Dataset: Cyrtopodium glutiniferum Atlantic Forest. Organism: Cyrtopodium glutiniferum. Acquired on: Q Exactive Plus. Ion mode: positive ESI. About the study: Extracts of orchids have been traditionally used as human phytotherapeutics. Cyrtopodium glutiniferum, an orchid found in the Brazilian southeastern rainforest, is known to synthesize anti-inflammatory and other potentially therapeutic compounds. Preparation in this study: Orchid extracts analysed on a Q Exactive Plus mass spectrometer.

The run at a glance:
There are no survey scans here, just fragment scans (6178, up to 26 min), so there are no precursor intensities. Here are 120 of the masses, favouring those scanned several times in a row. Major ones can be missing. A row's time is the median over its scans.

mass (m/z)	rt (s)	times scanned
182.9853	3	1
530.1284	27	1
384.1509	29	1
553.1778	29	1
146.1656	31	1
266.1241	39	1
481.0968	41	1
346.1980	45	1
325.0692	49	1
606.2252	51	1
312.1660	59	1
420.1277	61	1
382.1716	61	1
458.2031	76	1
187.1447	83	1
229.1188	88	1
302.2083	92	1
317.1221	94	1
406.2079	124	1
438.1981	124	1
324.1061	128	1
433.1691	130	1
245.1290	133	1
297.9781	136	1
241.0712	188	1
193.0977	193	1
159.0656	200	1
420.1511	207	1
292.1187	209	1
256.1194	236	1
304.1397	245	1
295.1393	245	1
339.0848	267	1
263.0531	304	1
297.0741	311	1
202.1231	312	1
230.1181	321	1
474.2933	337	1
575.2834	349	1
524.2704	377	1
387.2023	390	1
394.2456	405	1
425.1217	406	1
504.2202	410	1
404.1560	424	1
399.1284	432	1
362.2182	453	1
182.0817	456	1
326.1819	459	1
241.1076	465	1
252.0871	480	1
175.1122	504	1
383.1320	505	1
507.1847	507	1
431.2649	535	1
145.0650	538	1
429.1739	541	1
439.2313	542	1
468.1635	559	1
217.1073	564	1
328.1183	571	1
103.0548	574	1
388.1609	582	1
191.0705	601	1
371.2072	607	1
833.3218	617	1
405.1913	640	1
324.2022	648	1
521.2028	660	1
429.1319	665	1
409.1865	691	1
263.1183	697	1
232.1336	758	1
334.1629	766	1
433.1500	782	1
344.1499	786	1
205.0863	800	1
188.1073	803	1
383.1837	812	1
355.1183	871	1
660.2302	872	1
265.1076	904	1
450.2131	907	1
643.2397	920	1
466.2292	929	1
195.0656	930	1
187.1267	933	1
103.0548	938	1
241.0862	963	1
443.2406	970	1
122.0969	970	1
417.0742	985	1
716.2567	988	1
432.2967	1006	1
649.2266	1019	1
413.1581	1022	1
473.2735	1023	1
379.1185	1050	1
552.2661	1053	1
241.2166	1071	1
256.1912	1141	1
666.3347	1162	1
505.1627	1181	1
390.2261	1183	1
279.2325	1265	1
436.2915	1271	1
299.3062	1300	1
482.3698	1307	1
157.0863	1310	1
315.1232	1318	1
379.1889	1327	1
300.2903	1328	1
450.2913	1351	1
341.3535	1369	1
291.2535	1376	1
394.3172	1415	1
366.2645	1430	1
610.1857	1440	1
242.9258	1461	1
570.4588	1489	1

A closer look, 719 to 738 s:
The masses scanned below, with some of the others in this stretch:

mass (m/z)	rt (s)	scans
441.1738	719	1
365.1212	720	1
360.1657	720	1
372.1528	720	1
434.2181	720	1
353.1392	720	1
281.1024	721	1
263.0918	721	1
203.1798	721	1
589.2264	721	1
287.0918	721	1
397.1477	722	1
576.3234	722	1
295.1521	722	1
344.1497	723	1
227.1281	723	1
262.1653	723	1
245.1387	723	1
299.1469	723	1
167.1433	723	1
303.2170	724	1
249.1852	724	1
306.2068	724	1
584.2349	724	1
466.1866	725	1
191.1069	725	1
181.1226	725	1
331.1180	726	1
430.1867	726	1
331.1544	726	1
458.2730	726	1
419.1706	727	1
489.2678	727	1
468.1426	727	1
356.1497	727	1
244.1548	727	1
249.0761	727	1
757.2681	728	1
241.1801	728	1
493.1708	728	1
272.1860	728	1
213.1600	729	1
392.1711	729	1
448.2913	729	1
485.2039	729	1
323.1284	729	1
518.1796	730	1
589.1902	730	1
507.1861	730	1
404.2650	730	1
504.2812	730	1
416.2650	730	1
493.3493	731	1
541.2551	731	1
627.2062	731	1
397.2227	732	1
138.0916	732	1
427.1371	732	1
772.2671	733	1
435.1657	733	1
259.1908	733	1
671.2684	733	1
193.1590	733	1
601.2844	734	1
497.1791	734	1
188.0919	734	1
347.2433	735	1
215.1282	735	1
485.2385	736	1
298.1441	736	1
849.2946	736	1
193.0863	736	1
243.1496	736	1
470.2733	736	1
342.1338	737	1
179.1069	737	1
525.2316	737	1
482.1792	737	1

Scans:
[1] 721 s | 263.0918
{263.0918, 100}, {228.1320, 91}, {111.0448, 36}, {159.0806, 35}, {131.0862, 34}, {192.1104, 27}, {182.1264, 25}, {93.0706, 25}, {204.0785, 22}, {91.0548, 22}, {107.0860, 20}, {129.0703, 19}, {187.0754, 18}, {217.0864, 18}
Best ion formula, uncertain: C14H15O5+.
Peak formulas, by exact mass:
m/z 263.0918 C14H15O5+ precursor
m/z 217.0864 C13H13O3+ (loss of CH2O2)
m/z 204.0785 C12H12O3+•
m/z 187.0754 C12H11O2+ (loss of C2H4O3)
m/z 159.0806 C11H11O+
m/z 131.0862 C10H11+
m/z 129.0703 C10H9+
m/z 111.0448 C6H7O2+
m/z 107.0860 C8H11+
m/z 93.0706 C7H9+
m/z 91.0548 C7H7+

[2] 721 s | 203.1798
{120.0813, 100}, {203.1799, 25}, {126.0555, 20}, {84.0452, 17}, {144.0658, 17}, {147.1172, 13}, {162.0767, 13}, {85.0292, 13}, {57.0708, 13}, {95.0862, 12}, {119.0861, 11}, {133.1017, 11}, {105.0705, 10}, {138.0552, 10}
Precursor loses C4H8 to 147.1172. Fragments with one fitting formula: 147.1172 C11H15+, 133.1017 C10H13+, 119.0861 C9H11+, 105.0705 C8H9+, 95.0862 C7H11+. No confident formula. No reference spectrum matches.

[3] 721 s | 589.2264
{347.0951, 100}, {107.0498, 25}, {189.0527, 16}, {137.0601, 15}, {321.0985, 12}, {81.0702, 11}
Best ion formula, uncertain: C28H38NaO12+.

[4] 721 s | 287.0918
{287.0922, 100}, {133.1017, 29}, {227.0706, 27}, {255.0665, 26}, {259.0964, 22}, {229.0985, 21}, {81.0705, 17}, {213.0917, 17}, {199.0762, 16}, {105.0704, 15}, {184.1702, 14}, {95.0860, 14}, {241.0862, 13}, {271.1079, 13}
Composition C16H15O5+; not identified further.

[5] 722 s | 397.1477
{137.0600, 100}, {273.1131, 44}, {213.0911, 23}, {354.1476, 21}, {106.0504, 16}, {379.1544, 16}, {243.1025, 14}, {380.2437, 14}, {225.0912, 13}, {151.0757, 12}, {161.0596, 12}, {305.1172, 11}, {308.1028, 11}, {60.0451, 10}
Fragments with one fitting formula: 106.0504 C3H8NO3+, 60.0451 C2H6NO+. No confident formula. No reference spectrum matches.

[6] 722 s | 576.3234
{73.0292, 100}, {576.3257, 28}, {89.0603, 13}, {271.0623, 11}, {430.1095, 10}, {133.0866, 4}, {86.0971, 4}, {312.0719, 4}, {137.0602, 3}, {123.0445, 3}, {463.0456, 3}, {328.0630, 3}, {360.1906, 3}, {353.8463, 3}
Likely formula C24H46O14 ([M+NH4]+, ion C24H50NO14+). This scan alone may not settle the call.
Peak formulas, by exact mass:
m/z 576.3257 C24H50NO14+ precursor
m/z 271.0623 C15H11O5+
m/z 133.0866 C6H13O3+
m/z 89.0603 C4H9O2+
m/z 73.0292 C3H5O2+
Possible structures for C24H46O14 [M+NH4]+ (probability):
O=COCCOCCOCCOCCOCCOCCOCCOCCOCCOCCOCCOC=O (in silico) 9%
O=C(O)CCOCCOCCOCCOCCOCCOCCOCCOCCOCCOCCC(=O)O 8%
other 83%

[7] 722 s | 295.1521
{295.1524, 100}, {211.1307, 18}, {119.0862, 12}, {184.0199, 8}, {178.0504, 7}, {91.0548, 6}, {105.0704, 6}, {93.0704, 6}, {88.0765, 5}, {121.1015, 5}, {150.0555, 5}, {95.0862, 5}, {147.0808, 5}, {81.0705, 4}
Likely formula C14H24O5 ([M+Na]+, ion C14H24NaO5+).
Peak formulas, by exact mass:
m/z 295.1524 C14H24NaO5+ precursor
m/z 211.1307 C10H20NaO3+ (loss of C4H4O2)
m/z 147.0808 C10H11O+
m/z 121.1015 C9H13+
m/z 119.0862 C9H11+
m/z 105.0704 C8H9+
m/z 95.0862 C7H11+
m/z 93.0704 C7H9+
m/z 91.0548 C7H7+
m/z 81.0705 C6H9+

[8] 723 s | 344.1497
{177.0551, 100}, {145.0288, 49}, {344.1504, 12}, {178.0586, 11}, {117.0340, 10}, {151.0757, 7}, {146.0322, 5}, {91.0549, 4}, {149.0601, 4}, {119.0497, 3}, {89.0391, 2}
[M+H]+ of n-feruloyl-3-methoxytyramine (C19H21NO5); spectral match. COc1cc(C=CC(O)=NCCc2ccc(O)c(OC)c2)ccc1O.
Peak formulas, by exact mass:
m/z 344.1504 C19H22NO5+ precursor
m/z 177.0551 C10H9O3+
m/z 151.0757 C9H11O2+
m/z 149.0601 C9H9O2+
m/z 145.0288 C9H5O2+
m/z 119.0497 C8H7O+
m/z 117.0340 C8H5O+

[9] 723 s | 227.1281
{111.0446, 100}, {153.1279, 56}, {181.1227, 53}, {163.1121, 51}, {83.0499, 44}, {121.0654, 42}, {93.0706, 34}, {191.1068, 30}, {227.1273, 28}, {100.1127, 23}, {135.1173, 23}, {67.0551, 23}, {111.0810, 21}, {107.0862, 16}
Composition C12H19O4+; not identified further. May be an in-source fragment.
Peak formulas, by exact mass:
m/z 227.1273 C12H19O4+ precursor
m/z 191.1068 C12H15O2+ (loss of 2 H2O)
m/z 181.1227 C11H17O2+ (loss of CH2O2)
m/z 163.1121 C11H15O+ (loss of CH2O2 + H2O)
m/z 153.1279 C10H17O+ (loss of C2H2O3)
m/z 135.1173 C10H15+ (loss of C2H4O4)
m/z 121.0654 C8H9O+
m/z 111.0810 C7H11O+
m/z 111.0446 C6H7O2+
m/z 107.0862 C8H11+
m/z 93.0706 C7H9+
m/z 83.0499 C5H7O+
m/z 67.0551 C5H7+

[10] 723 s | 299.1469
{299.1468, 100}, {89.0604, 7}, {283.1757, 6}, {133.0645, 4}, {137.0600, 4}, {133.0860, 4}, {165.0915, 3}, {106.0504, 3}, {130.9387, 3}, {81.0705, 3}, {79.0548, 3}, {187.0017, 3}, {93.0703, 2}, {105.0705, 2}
Best ion formula, uncertain: C13H24NaO6+. The call may need more than this one scan.
Peak formulas, by exact mass:
m/z 299.1468 C13H24NaO6+ precursor
m/z 165.0915 C10H13O2+
m/z 137.0600 C8H9O2+
m/z 133.0860 C6H13O3+
m/z 133.0645 C9H9O+
m/z 105.0705 C8H9+
m/z 93.0703 C7H9+
m/z 89.0604 C4H9O2+
m/z 81.0705 C6H9+
m/z 79.0548 C6H7+

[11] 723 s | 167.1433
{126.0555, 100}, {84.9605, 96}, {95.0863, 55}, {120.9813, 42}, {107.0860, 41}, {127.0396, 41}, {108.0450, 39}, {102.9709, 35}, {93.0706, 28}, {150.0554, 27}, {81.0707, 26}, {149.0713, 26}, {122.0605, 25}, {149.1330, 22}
Likely formula C11H18O ([M+H]+, ion C11H19O+). Much of the strong signal is not assigned to this ion.

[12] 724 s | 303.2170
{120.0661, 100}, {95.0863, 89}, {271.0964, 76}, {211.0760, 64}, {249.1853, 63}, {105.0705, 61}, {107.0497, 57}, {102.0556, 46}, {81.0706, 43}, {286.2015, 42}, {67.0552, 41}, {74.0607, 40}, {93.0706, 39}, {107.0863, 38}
Likely formula C16H30O5 ([M+H]+, ion C16H31O5+). This scan alone may not settle the call.
Peak formulas, by exact mass:
m/z 249.1853 C16H25O2+ (loss of 3 H2O)
m/z 107.0863 C8H11+
m/z 107.0497 C7H7O+
m/z 105.0705 C8H9+
m/z 95.0863 C7H11+
m/z 93.0706 C7H9+
m/z 81.0706 C6H9+
m/z 67.0552 C5H7+

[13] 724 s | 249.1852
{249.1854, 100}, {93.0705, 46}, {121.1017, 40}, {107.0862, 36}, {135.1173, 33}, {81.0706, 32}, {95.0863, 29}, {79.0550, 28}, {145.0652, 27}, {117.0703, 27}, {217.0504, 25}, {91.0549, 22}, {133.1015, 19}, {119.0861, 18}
Composition C16H25O2+; not identified further.
Peak formulas, by exact mass:
m/z 249.1854 C16H25O2+ precursor
m/z 135.1173 C10H15+
m/z 133.1015 C10H13+
m/z 121.1017 C9H13+
m/z 119.0861 C9H11+
m/z 117.0703 C9H9+
m/z 107.0862 C8H11+
m/z 95.0863 C7H11+
m/z 93.0705 C7H9+
m/z 91.0549 C7H7+
m/z 81.0706 C6H9+
m/z 79.0550 C6H7+

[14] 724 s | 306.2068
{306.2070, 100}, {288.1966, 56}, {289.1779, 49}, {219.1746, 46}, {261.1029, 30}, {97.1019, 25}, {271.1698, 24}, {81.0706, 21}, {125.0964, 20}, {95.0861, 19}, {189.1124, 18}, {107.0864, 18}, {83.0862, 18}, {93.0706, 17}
Composition C18H28NO3+; not identified further.
Peak formulas, by exact mass:
m/z 306.2070 C18H28NO3+ precursor
m/z 288.1966 C18H26NO2+ (loss of H2O)
m/z 271.1698 C18H23O2+ (loss of H2O + NH3)
m/z 219.1746 C15H23O+ (loss of C3H5NO2)
m/z 125.0964 C8H13O+
m/z 107.0864 C8H11+
m/z 97.1019 C7H13+
m/z 95.0861 C7H11+
m/z 93.0706 C7H9+
m/z 83.0862 C6H11+
m/z 81.0706 C6H9+

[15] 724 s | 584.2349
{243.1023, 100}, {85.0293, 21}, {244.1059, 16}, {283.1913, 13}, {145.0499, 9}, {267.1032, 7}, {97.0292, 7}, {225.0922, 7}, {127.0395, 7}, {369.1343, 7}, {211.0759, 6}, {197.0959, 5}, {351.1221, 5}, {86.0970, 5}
Likely formula C27H34O13 ([M+NH4]+, ion C27H38NO13+).
Peak formulas, by exact mass:
m/z 283.1913 C16H27O4+
m/z 267.1032 C17H15O3+
m/z 243.1023 C15H15O3+
m/z 225.0922 C15H13O2+
m/z 211.0759 C14H11O2+
m/z 145.0499 C6H9O4+
m/z 127.0395 C6H7O3+
m/z 97.0292 C5H5O2+
m/z 85.0293 C4H5O2+

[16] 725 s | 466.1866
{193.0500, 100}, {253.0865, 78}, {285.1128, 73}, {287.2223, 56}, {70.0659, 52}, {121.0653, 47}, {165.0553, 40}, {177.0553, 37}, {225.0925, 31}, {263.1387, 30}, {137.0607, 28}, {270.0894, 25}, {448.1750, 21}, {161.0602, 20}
Likely formula C26H27NO7 ([M+H]+, ion C26H28NO7+).
Peak formulas, by exact mass:
m/z 285.1128 C17H17O4+
m/z 270.0894 C16H14O4+•
m/z 253.0865 C16H13O3+
m/z 225.0925 C15H13O2+
m/z 193.0500 C10H9O4+
m/z 177.0553 C10H9O3+
m/z 165.0553 C9H9O3+
m/z 161.0602 C10H9O2+
m/z 137.0607 C8H9O2+
m/z 121.0653 C8H9O+
m/z 70.0659 C4H8N+

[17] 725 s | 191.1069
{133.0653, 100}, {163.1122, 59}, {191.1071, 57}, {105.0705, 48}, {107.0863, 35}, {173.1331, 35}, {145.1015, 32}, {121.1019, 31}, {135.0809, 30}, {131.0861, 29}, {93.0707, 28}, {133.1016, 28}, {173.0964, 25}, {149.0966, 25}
Composition C12H15O2+; not identified further.
Peak formulas, by exact mass:
m/z 191.1071 C12H15O2+ precursor
m/z 173.0964 C12H13O+ (loss of H2O)
m/z 163.1122 C11H15O+ (loss of CO)
m/z 149.0966 C10H13O+ (loss of C2H2O)
m/z 145.1015 C11H13+ (loss of CH2O2)
m/z 135.0809 C9H11O+ (loss of C3H4O)
m/z 133.1016 C10H13+ (loss of C2H2O2)
m/z 133.0653 C9H9O+ (loss of C3H6O)
m/z 131.0861 C10H11+ (loss of C2H4O2)
m/z 121.1019 C9H13+ (loss of C3H2O2)
m/z 107.0863 C8H11+ (loss of C4H4O2)
m/z 105.0705 C8H9+ (loss of C4H6O2)
m/z 93.0707 C7H9+ (loss of C5H6O2)

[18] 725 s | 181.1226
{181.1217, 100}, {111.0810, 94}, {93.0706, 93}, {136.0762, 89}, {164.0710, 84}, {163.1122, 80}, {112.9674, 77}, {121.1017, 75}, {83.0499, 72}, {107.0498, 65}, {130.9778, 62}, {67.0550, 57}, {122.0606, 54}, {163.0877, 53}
Precursor loses H2O to 163.1122, C2H4O2 to 121.1017. Fragments with one fitting formula: 163.1122 C11H15O+, 136.0762 C8H10NO+, 122.0606 C7H8NO+, 121.1017 C9H13+, 111.0810 C7H11O+, 107.0498 C7H7O+, 93.0706 C7H9+, 83.0499 C5H7O+, 67.0550 C5H7+. No confident formula. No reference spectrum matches.

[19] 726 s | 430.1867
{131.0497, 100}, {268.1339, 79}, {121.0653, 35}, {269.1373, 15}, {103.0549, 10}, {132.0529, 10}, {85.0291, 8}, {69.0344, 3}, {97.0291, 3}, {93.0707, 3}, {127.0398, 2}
Likely formula C23H27NO7 ([M+H]+, ion C23H28NO7+). Class: Organooxygen compounds.
Peak formulas, by exact mass:
m/z 268.1339 C17H18NO2+
m/z 131.0497 C9H7O+
m/z 121.0653 C8H9O+
m/z 103.0549 C8H7+
m/z 85.0291 C4H5O2+
Possible structures for C23H27NO7 [M+H]+ (probability):
O=C(C=Cc1ccccc1)NCCc1ccc(OC2OC(CO)C(O)C(O)C2O)cc1 (in silico) 19%
other 81%

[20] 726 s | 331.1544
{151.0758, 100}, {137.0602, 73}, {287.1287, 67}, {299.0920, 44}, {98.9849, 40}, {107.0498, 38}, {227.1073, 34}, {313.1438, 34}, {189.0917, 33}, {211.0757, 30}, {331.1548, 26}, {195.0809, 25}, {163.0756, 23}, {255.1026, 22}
Likely formula C19H22O5 ([M+H]+, ion C19H23O5+).
Peak formulas, by exact mass:
m/z 331.1548 C19H23O5+ precursor
m/z 287.1287 C17H19O4+ (loss of C2H4O)
m/z 255.1026 C16H15O3+ (loss of C3H8O2)
m/z 227.1073 C15H15O2+
m/z 211.0757 C14H11O2+
m/z 195.0809 C14H11O+
m/z 189.0917 C12H13O2+
m/z 163.0756 C10H11O2+
m/z 151.0758 C9H11O2+
m/z 137.0602 C8H9O2+
m/z 107.0498 C7H7O+

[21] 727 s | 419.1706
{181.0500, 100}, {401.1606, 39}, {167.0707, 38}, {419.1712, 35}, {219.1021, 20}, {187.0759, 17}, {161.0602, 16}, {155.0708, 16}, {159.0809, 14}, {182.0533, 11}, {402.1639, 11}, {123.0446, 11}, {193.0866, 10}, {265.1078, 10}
Likely formula C22H26O8 ([M+H]+, ion C22H27O8+).
Peak formulas, by exact mass:
m/z 419.1712 C22H27O8+ precursor
m/z 401.1606 C22H25O7+ (loss of H2O)
m/z 265.1078 C14H17O5+
m/z 219.1021 C13H15O3+
m/z 193.0866 C11H13O3+
m/z 187.0759 C12H11O2+
m/z 181.0500 C9H9O4+
m/z 167.0707 C9H11O3+
m/z 161.0602 C10H9O2+
m/z 159.0809 C11H11O+
m/z 155.0708 C8H11O3+
m/z 123.0446 C7H7O2+
Possible structures for C22H26O8 [M+H]+ (probability):
syringaresinol, COc1cc(C2OCC3C(c4cc(OC)c(O)c(OC)c4)OCC23)cc(OC)c1O 11%
COc1cc(C(=O)C2COC(c3cc(OC)c(O)c(OC)c3)C2C)cc(OC)c1O (in silico) 5%
other 84%

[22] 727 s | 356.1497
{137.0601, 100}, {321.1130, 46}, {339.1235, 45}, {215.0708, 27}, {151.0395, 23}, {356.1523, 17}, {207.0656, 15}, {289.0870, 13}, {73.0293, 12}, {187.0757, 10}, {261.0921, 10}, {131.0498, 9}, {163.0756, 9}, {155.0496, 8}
Best ion formula, uncertain: C20H22NO5+.
Peak formulas, by exact mass:
m/z 356.1523 C20H22NO5+ precursor
m/z 339.1235 C20H19O5+ (loss of NH3)
m/z 321.1130 C20H17O4+ (loss of H2O + NH3)
m/z 289.0870 C19H13O3+
m/z 261.0921 C18H13O2+
m/z 215.0708 C13H11O3+
m/z 207.0656 C11H11O4+
m/z 187.0757 C12H11O2+
m/z 163.0756 C10H11O2+
m/z 155.0496 C11H7O+
m/z 151.0395 C8H7O3+
m/z 137.0601 C8H9O2+
m/z 131.0498 C9H7O+
m/z 73.0293 C3H5O2+

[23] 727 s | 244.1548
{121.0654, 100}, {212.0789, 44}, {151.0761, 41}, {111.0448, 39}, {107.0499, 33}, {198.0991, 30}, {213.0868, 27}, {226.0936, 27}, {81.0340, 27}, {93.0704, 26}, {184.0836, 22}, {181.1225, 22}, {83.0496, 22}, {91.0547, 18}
Composition C12H22NO4+; not identified further.
Peak formulas, by exact mass:
m/z 181.1225 C11H17O2+ (loss of CH5NO2)
m/z 151.0761 C9H11O2+
m/z 121.0654 C8H9O+
m/z 111.0448 C6H7O2+
m/z 107.0499 C7H7O+
m/z 93.0704 C7H9+
m/z 91.0547 C7H7+
m/z 83.0496 C5H7O+
m/z 81.0340 C5H5O+

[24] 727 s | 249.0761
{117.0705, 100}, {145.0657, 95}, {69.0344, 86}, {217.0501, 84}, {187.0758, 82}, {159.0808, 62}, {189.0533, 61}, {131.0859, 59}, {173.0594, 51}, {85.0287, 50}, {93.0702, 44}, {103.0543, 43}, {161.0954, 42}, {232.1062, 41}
Composition C13H13O5+; not identified further.
Peak formulas, by exact mass:
m/z 217.0501 C12H9O4+ (loss of CH4O)
m/z 187.0758 C12H11O2+ (loss of CH2O3)
m/z 159.0808 C11H11O+ (loss of C2H2O4)
m/z 145.0657 C10H9O+
m/z 131.0859 C10H11+
m/z 117.0705 C9H9+
m/z 103.0543 C8H7+
m/z 93.0702 C7H9+
m/z 85.0287 C4H5O2+
m/z 69.0344 C4H5O+

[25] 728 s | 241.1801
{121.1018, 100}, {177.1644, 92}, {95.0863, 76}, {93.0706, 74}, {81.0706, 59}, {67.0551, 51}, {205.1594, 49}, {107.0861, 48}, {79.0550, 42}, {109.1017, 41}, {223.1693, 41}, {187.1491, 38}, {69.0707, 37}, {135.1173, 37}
Composition C14H25O3+; not identified further.
Peak formulas, by exact mass:
m/z 205.1594 C14H21O+ (loss of 2 H2O)
m/z 187.1491 C14H19+ (loss of 3 H2O)
m/z 177.1644 C13H21+ (loss of CH2O2 + H2O)
m/z 135.1173 C10H15+
m/z 121.1018 C9H13+
m/z 109.1017 C8H13+
m/z 107.0861 C8H11+
m/z 95.0863 C7H11+
m/z 93.0706 C7H9+
m/z 81.0706 C6H9+
m/z 79.0550 C6H7+
m/z 69.0707 C5H9+
m/z 67.0551 C5H7+

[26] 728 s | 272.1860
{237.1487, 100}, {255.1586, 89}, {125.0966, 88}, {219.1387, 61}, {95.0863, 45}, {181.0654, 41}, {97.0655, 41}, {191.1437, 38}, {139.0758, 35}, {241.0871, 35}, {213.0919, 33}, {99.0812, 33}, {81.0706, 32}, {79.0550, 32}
Likely formula C14H22O4 ([M+NH4]+, ion C14H26NO4+).
Peak formulas, by exact mass:
m/z 219.1387 C14H19O2+ (loss of 2 H2O + NH3)
m/z 191.1437 C13H19O+
m/z 139.0758 C8H11O2+
m/z 125.0966 C8H13O+
m/z 99.0812 C6H11O+
m/z 97.0655 C6H9O+
m/z 95.0863 C7H11+
m/z 81.0706 C6H9+
m/z 79.0550 C6H7+

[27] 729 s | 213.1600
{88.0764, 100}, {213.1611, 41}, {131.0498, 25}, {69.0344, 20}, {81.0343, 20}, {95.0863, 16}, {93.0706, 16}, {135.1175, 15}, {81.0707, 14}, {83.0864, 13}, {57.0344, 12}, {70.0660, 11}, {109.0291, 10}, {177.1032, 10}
Best ion formula, uncertain: C11H21N2O2+.
Peak formulas, by exact mass:
m/z 213.1611 C11H21N2O2+ precursor
m/z 135.1175 C10H15+ (loss of CH6N2O2)
m/z 109.0291 C6H5O2+
m/z 95.0863 C7H11+
m/z 93.0706 C7H9+
m/z 88.0764 C4H10NO+
m/z 83.0864 C6H11+
m/z 81.0707 C6H9+
m/z 81.0343 C5H5O+
m/z 70.0660 C4H8N+
m/z 69.0344 C4H5O+
m/z 57.0344 C3H5O+

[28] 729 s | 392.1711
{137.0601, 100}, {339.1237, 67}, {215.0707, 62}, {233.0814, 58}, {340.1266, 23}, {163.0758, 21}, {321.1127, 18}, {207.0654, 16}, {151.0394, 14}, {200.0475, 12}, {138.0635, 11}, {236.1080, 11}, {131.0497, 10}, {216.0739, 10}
Likely formula C20H22O7 ([M+NH4]+, ion C20H26NO7+).
Peak formulas, by exact mass:
m/z 339.1237 C20H19O5+ (loss of 2 H2O + NH3)
m/z 233.0814 C13H13O4+
m/z 215.0707 C13H11O3+
m/z 207.0654 C11H11O4+
m/z 200.0475 C12H8O3+•
m/z 163.0758 C10H11O2+
m/z 151.0394 C8H7O3+
m/z 137.0601 C8H9O2+
m/z 131.0497 C9H7O+
Possible structures for C20H22O7 [M+NH4]+ (probability):
Hydroxymatairesinol, COc1cc(CC2C(=O)OCC2C(O)c2ccc(O)c(OC)c2)ccc1O 12%
COc1cc(CC2COC(=O)C2C(O)c2ccc(O)c(OC)c2)ccc1O 5%
other 83%

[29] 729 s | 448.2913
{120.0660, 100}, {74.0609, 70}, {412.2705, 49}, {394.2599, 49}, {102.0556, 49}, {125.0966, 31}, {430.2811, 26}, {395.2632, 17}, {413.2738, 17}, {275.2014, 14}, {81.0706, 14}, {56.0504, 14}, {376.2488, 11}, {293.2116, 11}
Best ion formula, uncertain: C22H42NO8+.
Peak formulas, by exact mass:
m/z 430.2811 C22H40NO7+ (loss of H2O)
m/z 412.2705 C22H38NO6+ (loss of 2 H2O)
m/z 394.2599 C22H36NO5+ (loss of 3 H2O)
m/z 125.0966 C8H13O+
m/z 120.0660 C4H10NO3+
m/z 102.0556 C4H8NO2+
m/z 81.0706 C6H9+
m/z 74.0609 C3H8NO+
m/z 56.0504 C3H6N+

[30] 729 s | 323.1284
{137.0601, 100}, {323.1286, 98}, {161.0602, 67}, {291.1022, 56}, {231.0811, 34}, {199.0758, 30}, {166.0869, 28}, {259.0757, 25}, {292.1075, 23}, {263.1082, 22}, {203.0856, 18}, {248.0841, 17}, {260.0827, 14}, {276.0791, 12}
Composition C20H19O4+; not identified further.
Peak formulas, by exact mass:
m/z 323.1286 C20H19O4+ precursor
m/z 291.1022 C19H15O3+ (loss of CH4O)
m/z 276.0791 C18H12O3+•
m/z 263.1082 C18H15O2+ (loss of C2H4O2)
m/z 248.0841 C17H12O2+•
m/z 231.0811 C17H11O+ (loss of C3H8O3)
m/z 199.0758 C13H11O2+
m/z 161.0602 C10H9O2+
m/z 137.0601 C8H9O2+

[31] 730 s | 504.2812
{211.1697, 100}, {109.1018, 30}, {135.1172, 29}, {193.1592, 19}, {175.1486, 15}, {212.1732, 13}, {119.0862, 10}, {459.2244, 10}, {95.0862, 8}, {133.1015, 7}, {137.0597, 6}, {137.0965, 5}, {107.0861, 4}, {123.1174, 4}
Likely formula C24H38O10 ([M+NH4]+, ion C24H42NO10+).
Peak formulas, by exact mass:
m/z 459.2244 C22H35O10+ (loss of C2H7N)
m/z 211.1697 C13H23O2+
m/z 193.1592 C13H21O+
m/z 175.1486 C13H19+
m/z 137.0965 C9H13O+
m/z 137.0597 C8H9O2+
m/z 135.1172 C10H15+
m/z 133.1015 C10H13+
m/z 123.1174 C9H15+
m/z 119.0862 C9H11+
m/z 109.1018 C8H13+
m/z 107.0861 C8H11+
m/z 95.0862 C7H11+

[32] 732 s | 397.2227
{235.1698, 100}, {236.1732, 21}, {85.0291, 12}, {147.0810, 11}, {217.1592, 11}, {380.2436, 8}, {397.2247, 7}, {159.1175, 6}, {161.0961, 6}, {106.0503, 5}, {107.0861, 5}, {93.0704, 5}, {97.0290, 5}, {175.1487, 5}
Likely formula C21H32O7 ([M+H]+, ion C21H33O7+). Class: Prenol lipids.
Peak formulas, by exact mass:
m/z 397.2247 C21H33O7+ precursor
m/z 235.1698 C15H23O2+
m/z 217.1592 C15H21O+
m/z 175.1487 C13H19+
m/z 161.0961 C11H13O+
m/z 159.1175 C12H15+
m/z 147.0810 C10H11O+
m/z 107.0861 C8H11+
m/z 97.0290 C5H5O2+
m/z 93.0704 C7H9+
m/z 85.0291 C4H5O2+

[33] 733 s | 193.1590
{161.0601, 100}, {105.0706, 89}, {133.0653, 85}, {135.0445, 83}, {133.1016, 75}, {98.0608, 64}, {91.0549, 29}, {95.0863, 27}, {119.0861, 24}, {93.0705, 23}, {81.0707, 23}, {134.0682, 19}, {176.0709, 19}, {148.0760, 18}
Composition C13H21O+; not identified further. Much of the strong signal is not assigned to this ion.

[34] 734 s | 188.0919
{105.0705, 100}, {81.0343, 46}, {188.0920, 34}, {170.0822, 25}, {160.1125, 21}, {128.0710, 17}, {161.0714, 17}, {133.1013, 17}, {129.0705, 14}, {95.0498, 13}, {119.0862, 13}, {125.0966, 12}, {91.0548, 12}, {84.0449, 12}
Composition C8H14NO4+; not identified further.

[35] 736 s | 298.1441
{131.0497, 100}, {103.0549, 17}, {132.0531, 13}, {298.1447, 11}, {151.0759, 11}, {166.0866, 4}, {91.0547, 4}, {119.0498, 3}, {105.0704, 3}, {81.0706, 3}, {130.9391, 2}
Composition C18H20NO3+; not identified further.
Peak formulas, by exact mass:
m/z 298.1447 C18H20NO3+ precursor
m/z 166.0866 C9H12NO2+
m/z 151.0759 C9H11O2+
m/z 131.0497 C9H7O+
m/z 103.0549 C8H7+

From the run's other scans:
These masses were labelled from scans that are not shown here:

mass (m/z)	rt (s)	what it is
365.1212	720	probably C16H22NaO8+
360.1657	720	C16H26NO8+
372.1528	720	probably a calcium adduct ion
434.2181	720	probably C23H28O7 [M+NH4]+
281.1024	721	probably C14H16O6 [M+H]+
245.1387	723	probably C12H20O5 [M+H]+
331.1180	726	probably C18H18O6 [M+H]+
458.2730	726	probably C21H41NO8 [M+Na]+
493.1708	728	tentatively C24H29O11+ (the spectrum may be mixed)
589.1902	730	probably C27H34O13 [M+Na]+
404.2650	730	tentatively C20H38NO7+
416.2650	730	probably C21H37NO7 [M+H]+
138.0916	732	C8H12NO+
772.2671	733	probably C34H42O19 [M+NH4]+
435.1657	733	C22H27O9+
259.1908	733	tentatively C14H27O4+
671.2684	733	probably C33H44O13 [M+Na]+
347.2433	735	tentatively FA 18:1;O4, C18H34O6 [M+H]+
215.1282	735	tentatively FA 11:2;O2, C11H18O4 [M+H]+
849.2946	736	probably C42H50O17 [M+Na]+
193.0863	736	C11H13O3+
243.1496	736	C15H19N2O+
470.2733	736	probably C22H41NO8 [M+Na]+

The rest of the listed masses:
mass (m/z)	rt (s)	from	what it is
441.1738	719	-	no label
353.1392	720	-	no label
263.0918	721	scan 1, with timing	probably [M+H-H2O]+ of the molecule that gives 281.1024 (C14H16O6)
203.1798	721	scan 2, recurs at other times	no label (perhaps background, or a peak's tail)
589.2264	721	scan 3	tentatively C28H38NaO12+
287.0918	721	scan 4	probably C16H15O5+
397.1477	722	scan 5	no label
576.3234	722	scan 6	probably C24H46O14 [M+NH4]+
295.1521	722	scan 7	probably C14H24O5 [M+Na]+
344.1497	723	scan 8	putatively n-feruloyl-3-methoxytyramine, C19H21NO5 [M+H]+
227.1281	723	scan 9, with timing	probably [M+H-H2O]+ of the molecule that gives 245.1387 (C12H20O5)
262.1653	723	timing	probably [M+NH4]+ of the molecule that gives 245.1387 (C12H20O5)
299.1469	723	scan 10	tentatively C13H24NaO6+
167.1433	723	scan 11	probably C11H18O [M+H]+ (the spectrum may be mixed)
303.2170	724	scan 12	probably C16H30O5 [M+H]+
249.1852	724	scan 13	C16H25O2+
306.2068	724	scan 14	C18H28NO3+
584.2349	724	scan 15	probably C27H34O13 [M+NH4]+
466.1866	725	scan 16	probably C26H27NO7 [M+H]+
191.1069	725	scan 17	C12H15O2+
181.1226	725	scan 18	no label
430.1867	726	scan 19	probably C23H27NO7 [M+H]+
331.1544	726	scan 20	probably C19H22O5 [M+H]+
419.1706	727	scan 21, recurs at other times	probably C22H26O8 [M+H]+ (perhaps background, or a peak's tail)
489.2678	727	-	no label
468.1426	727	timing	probably [M+K]+ of the molecule that gives 430.1867 (C23H27NO7)
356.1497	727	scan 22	tentatively C20H22NO5+
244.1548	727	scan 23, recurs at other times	C12H22NO4+ (perhaps background, or a peak's tail)
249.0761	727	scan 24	C13H13O5+
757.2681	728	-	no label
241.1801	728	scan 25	C14H25O3+
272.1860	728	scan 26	probably C14H22O4 [M+NH4]+
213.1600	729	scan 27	tentatively C11H21N2O2+
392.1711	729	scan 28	probably C20H22O7 [M+NH4]+
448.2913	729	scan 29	tentatively C22H42NO8+
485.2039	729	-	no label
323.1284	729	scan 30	C20H19O4+
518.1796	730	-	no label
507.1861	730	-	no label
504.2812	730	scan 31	probably C24H38O10 [M+NH4]+
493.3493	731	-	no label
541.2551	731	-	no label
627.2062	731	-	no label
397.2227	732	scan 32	probably C21H32O7 [M+H]+
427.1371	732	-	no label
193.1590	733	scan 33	probably C13H21O+ (the spectrum may be mixed)
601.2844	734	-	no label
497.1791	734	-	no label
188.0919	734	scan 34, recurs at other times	probably C8H14NO4+ (perhaps background, or a peak's tail)
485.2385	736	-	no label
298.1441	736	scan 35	C18H20NO3+
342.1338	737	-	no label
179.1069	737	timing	probably [M+H-2H2O]+ of the molecule that gives 215.1282 (tentatively FA 11:2;O2)
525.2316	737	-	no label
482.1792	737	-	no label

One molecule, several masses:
- At 721 s, 2 masses probably come from one molecule, C14H16O6: 281.1024 [M+H]+ and 263.0918 [M+H-H2O]+.
- At 723 s, 3 masses probably come from one molecule, C12H20O5: 245.1387 [M+H]+, 262.1653 [M+NH4]+ and 227.1281 [M+H-H2O]+.
- At 726 s, 2 masses probably come from one molecule, C23H27NO7: 430.1867 [M+H]+ and 468.1426 [M+K]+.
- At 735 s, 2 masses probably come from one molecule, tentatively FA 11:2;O2 (C11H18O4): 215.1282 [M+H]+ and 179.1069 [M+H-2H2O]+.